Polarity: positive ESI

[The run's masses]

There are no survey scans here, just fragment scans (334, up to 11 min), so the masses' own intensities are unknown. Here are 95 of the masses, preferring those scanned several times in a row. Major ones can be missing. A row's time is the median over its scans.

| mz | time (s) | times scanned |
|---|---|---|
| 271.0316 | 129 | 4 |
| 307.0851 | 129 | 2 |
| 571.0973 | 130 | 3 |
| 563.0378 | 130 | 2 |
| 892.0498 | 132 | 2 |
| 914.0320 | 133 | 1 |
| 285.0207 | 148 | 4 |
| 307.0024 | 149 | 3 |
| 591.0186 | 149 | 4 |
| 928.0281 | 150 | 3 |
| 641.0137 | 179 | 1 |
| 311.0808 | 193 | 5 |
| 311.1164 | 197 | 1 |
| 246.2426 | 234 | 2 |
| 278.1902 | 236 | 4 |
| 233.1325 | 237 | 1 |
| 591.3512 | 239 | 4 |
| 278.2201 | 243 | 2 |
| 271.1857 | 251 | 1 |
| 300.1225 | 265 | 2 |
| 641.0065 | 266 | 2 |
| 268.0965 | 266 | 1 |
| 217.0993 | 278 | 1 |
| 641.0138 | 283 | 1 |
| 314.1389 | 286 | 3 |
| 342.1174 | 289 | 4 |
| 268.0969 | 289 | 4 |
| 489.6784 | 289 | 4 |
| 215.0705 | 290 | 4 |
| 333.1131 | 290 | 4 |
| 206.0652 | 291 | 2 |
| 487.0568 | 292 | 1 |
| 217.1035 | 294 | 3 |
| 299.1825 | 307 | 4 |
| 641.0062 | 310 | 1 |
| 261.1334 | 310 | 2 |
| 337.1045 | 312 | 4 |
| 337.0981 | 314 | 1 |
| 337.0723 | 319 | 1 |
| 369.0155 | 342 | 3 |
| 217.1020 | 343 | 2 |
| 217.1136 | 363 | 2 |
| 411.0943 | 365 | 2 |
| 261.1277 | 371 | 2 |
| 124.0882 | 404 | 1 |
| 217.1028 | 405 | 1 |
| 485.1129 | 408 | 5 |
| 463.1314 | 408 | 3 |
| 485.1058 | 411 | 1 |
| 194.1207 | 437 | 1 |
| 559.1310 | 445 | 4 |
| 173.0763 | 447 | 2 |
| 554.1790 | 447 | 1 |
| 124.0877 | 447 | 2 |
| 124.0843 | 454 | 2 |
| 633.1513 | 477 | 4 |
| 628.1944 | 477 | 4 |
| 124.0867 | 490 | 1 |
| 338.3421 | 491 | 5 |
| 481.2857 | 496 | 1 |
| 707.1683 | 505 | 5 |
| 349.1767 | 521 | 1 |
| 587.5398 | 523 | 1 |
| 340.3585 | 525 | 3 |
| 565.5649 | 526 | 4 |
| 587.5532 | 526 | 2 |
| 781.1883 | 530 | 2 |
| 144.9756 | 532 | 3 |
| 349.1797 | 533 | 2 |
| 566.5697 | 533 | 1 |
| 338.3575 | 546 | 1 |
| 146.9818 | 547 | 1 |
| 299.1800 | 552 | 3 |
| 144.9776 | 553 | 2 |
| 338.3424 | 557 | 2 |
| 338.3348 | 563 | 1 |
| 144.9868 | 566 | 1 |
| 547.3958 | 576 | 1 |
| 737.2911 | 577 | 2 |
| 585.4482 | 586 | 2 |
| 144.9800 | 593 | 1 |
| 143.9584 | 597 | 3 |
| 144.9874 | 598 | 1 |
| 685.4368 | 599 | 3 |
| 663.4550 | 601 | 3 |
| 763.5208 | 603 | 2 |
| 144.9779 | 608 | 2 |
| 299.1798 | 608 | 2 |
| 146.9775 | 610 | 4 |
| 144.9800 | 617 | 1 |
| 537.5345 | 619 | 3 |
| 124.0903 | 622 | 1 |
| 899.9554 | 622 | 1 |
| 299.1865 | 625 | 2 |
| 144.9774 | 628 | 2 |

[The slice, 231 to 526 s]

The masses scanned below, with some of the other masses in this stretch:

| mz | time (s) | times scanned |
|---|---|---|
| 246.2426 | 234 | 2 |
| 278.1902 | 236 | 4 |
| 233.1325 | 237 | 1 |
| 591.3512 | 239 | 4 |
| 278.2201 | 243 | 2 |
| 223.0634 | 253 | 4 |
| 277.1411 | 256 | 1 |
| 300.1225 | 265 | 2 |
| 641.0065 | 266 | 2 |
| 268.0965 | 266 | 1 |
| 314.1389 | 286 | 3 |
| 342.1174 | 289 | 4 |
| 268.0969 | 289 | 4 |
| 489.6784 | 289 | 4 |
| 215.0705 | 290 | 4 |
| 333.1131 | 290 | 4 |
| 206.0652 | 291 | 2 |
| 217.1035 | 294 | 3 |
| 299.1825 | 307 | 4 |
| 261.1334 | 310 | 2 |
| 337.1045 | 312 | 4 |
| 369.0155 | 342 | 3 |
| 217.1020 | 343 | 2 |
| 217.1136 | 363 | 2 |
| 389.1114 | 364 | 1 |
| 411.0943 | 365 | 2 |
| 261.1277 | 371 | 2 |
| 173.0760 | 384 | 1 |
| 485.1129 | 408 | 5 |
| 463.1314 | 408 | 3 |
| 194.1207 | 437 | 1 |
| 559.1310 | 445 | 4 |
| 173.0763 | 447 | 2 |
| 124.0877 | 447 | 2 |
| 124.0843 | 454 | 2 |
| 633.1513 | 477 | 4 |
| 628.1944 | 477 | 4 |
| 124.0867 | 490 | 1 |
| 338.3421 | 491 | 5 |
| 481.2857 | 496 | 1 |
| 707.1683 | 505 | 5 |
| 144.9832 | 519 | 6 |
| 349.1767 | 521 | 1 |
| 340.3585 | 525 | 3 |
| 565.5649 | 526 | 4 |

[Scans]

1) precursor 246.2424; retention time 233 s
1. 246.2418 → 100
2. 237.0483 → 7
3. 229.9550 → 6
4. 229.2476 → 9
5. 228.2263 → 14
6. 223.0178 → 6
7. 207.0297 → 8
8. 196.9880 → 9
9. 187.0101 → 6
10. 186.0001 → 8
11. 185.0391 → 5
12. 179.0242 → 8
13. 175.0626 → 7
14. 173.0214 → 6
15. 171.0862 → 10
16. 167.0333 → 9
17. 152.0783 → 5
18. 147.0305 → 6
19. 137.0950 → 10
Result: Composition C14H32NO2+; not identified further. This scan alone may not settle the call.

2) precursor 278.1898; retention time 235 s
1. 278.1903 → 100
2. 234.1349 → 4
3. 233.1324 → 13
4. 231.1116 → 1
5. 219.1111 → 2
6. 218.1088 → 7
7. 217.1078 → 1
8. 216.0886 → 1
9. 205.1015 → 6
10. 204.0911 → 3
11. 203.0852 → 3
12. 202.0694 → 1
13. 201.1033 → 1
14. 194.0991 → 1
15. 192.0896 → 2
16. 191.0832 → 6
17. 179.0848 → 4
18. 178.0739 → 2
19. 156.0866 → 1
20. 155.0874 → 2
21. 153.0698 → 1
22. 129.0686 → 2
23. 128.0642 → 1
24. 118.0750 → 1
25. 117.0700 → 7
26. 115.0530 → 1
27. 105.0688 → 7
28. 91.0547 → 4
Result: Composition C20H24N+; not identified further. This scan alone may not settle the call.
Fragment ions:
- 278.1903: C20H24N+ precursor
- 233.1324: C18H17+ (C2H7N lost)
- 218.1088: C17H14+•
- 205.1015: C16H13+ (C4H11N lost)
- 179.0848: C14H11+ (C6H13N lost)
- 153.0698: C12H9+ (C8H15N lost)
- 117.0700: C9H9+ (C11H15N lost)
- 105.0688: C8H9+ (C12H15N lost)
- 91.0547: C7H7+ (C13H17N lost)

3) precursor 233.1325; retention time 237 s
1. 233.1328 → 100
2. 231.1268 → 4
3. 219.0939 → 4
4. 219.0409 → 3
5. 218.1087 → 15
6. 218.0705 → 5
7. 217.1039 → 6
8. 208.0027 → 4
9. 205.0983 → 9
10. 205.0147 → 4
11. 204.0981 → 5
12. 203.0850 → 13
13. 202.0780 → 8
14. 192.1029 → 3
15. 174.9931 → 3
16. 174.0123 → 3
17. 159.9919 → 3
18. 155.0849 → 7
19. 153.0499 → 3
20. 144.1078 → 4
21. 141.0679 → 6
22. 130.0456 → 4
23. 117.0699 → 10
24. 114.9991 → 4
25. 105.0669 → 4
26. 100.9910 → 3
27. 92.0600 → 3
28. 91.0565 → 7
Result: Ion formula probably C18H17+.

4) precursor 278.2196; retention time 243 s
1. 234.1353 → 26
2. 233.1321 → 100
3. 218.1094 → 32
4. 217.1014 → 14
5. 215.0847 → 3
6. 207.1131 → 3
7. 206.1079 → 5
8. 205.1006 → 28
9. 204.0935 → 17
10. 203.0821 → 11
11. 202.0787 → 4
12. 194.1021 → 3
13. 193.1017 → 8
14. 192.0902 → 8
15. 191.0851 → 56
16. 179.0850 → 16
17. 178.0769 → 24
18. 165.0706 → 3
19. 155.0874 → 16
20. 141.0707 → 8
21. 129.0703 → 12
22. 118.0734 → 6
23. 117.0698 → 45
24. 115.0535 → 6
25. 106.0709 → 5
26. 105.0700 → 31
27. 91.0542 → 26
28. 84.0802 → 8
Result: Unknown.

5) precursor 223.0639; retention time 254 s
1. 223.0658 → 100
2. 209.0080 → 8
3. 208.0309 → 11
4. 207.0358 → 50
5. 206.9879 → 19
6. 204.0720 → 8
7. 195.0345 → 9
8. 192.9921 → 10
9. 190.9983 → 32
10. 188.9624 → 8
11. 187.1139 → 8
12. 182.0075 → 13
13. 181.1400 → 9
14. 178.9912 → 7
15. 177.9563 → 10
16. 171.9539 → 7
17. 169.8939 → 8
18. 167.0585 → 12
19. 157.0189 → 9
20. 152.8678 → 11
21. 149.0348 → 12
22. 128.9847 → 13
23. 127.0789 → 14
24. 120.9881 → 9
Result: Likely siloxane background ion. This scan alone may not settle the call.

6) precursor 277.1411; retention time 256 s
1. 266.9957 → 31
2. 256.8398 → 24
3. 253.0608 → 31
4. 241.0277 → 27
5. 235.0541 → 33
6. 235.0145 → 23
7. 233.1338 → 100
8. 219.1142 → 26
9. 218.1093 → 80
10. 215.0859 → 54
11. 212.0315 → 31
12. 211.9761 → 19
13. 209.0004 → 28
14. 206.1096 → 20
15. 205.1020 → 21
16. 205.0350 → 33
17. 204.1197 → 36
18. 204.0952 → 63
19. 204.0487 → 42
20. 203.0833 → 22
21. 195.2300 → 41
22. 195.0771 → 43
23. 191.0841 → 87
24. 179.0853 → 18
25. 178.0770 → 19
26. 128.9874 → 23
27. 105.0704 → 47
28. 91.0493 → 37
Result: Ion formula probably C14H22NaO4+. This ion alone may not settle the call. Much of the strong signal is not assigned to this ion.

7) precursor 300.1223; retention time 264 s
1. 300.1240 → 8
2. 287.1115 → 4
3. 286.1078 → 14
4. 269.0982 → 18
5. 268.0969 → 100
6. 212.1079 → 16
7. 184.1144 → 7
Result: Losses from the precursor: CH4O to 268.0969. Candidate ion formulas, none certain: C17H18NO4+ 0.42.

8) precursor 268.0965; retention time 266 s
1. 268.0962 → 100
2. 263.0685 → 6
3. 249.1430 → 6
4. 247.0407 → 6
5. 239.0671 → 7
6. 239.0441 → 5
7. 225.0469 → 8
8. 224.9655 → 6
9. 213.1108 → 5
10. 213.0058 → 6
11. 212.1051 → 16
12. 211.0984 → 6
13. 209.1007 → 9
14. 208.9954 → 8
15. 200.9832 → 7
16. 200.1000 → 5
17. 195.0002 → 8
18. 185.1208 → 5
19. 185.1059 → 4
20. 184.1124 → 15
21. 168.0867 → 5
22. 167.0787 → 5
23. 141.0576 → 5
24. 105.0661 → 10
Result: Composition C16H14NO3+; not identified further. This scan alone may not settle the call.

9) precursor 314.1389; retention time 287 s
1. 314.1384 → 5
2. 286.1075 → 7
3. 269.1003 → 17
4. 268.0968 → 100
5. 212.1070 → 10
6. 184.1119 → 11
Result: [M+H]+ of C18H19NO4, probably Coumarin 314, CCOC(=O)c1cc2cc3c4c(c2oc1=O)CCCN4CCC3.
Structure candidates for C18H19NO4 [M+H]+, most likely first:
- 90% Coumarin 314, CCOC(=O)c1cc2cc3c4c(c2oc1=O)CCCN4CCC3
- 10% something else
Fragment ions:
- 314.1384: C18H20NO4+ precursor
- 286.1075: C16H16NO4+ (C2H4 lost)
- 268.0968: C16H14NO3+ (C2H6O lost)
- 212.1070: C14H14NO+ (C4H6O3 lost)
- 184.1119: C13H14N+ (C5H6O4 lost)

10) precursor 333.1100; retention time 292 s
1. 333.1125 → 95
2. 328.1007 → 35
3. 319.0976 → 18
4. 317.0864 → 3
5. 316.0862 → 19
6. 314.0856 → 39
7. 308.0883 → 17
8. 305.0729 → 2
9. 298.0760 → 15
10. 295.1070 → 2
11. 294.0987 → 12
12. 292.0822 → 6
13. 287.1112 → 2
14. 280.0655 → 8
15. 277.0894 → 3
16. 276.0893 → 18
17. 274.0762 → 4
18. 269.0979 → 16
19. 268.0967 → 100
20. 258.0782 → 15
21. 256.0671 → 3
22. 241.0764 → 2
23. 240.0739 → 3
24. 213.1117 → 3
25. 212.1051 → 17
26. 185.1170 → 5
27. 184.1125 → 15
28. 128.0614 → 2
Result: Likely metal adduct ion.

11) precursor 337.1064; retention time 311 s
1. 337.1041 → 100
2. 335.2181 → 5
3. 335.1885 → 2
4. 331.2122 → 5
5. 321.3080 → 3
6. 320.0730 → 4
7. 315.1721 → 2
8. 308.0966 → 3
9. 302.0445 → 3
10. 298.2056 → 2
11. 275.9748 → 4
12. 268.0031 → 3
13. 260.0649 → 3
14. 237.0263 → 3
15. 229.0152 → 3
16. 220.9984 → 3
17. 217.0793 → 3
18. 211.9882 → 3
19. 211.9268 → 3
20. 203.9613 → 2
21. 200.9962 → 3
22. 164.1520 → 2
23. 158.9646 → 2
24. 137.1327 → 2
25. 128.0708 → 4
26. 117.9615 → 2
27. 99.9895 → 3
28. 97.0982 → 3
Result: Ion formula probably C18H18NaO5+. This scan alone may not settle the call.

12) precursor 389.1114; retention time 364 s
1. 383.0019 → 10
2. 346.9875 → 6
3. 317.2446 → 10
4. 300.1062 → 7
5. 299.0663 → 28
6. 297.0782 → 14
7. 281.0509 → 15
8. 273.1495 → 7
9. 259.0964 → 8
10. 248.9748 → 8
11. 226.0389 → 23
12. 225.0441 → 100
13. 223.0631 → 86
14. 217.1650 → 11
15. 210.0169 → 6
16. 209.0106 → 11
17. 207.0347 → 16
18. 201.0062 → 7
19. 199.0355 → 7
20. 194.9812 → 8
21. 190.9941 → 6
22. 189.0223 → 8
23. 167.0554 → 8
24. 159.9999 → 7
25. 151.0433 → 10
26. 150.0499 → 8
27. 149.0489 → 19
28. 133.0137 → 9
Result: Likely siloxane background ion.

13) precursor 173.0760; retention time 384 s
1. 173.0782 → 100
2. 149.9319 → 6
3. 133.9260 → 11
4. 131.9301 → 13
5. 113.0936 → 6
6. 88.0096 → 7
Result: Likely inorganic or metal-containing ion. This scan alone may not settle the call.

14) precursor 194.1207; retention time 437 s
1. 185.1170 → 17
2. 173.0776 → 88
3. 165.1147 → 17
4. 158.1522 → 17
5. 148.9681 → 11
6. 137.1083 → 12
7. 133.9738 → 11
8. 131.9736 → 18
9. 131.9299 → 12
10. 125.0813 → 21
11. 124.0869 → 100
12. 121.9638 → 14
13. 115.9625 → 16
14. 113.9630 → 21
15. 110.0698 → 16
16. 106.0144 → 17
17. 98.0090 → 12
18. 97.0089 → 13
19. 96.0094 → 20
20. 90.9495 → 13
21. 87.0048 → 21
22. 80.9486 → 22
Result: Unknown.

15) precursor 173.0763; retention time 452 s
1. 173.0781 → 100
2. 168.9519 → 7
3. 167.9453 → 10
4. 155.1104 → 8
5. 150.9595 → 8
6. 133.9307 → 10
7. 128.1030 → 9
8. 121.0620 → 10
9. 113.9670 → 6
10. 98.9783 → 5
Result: Likely inorganic or metal-containing ion. This scan alone may not settle the call.

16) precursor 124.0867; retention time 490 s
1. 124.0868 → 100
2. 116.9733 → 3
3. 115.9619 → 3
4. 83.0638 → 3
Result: Ion formula probably C6H10N3+. This scan alone may not settle the call.

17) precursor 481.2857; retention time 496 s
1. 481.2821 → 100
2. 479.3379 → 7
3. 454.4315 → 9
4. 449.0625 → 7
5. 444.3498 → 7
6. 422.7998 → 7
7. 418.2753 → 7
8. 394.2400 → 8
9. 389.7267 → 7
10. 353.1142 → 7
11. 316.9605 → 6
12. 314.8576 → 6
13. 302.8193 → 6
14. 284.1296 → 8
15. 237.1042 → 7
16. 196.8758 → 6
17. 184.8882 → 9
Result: Ion formula probably C28H43NaO3P+. This ion alone may not settle the call.

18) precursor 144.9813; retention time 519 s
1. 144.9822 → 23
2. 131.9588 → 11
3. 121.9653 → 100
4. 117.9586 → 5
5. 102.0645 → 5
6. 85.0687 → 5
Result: Likely inorganic or metal-containing ion.

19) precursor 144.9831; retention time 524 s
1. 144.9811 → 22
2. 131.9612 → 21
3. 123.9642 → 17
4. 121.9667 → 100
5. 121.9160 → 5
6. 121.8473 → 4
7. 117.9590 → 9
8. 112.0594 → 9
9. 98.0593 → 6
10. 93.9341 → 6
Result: Likely inorganic or metal-containing ion.

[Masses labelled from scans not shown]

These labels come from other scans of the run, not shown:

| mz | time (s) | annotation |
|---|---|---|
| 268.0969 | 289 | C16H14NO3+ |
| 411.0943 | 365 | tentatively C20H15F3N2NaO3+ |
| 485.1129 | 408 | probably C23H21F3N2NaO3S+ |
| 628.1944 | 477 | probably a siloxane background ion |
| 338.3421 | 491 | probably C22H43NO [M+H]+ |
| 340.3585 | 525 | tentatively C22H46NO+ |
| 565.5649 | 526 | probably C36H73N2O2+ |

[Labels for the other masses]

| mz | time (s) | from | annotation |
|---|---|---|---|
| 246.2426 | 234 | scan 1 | probably C14H32NO2+ |
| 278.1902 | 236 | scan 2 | probably C20H24N+ |
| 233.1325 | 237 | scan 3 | tentatively C18H17+ |
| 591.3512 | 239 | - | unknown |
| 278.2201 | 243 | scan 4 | unknown |
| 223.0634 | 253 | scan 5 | probably a siloxane background ion |
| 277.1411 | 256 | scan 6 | tentatively C14H22NaO4+ (the spectrum may be mixed) |
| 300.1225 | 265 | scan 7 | unknown |
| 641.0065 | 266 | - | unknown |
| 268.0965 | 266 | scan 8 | probably C16H14NO3+ |
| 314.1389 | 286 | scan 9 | likely Coumarin 314, C18H19NO4 [M+H]+, usually a lab contaminant |
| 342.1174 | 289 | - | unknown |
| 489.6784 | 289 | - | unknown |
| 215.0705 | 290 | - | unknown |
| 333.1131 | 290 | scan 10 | probably a metal adduct ion |
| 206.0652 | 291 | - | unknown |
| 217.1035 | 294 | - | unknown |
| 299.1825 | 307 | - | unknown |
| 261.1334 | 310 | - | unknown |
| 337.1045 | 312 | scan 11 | tentatively C18H18NaO5+ |
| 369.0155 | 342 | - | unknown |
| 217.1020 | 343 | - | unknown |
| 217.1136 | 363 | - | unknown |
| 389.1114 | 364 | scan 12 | probably a siloxane background ion |
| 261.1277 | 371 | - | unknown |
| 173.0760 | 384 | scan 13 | probably an inorganic or metal-containing ion |
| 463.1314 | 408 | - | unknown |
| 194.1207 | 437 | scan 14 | unknown |
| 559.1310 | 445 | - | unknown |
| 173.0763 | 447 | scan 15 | probably an inorganic or metal-containing ion |
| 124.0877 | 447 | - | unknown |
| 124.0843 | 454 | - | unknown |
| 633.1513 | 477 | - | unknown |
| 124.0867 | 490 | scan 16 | tentatively C6H10N3+ |
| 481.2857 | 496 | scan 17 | tentatively C28H43NaO3P+ |
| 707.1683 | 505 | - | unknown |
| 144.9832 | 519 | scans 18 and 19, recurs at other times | probably an inorganic or metal-containing ion (perhaps background, or a peak's tail) |
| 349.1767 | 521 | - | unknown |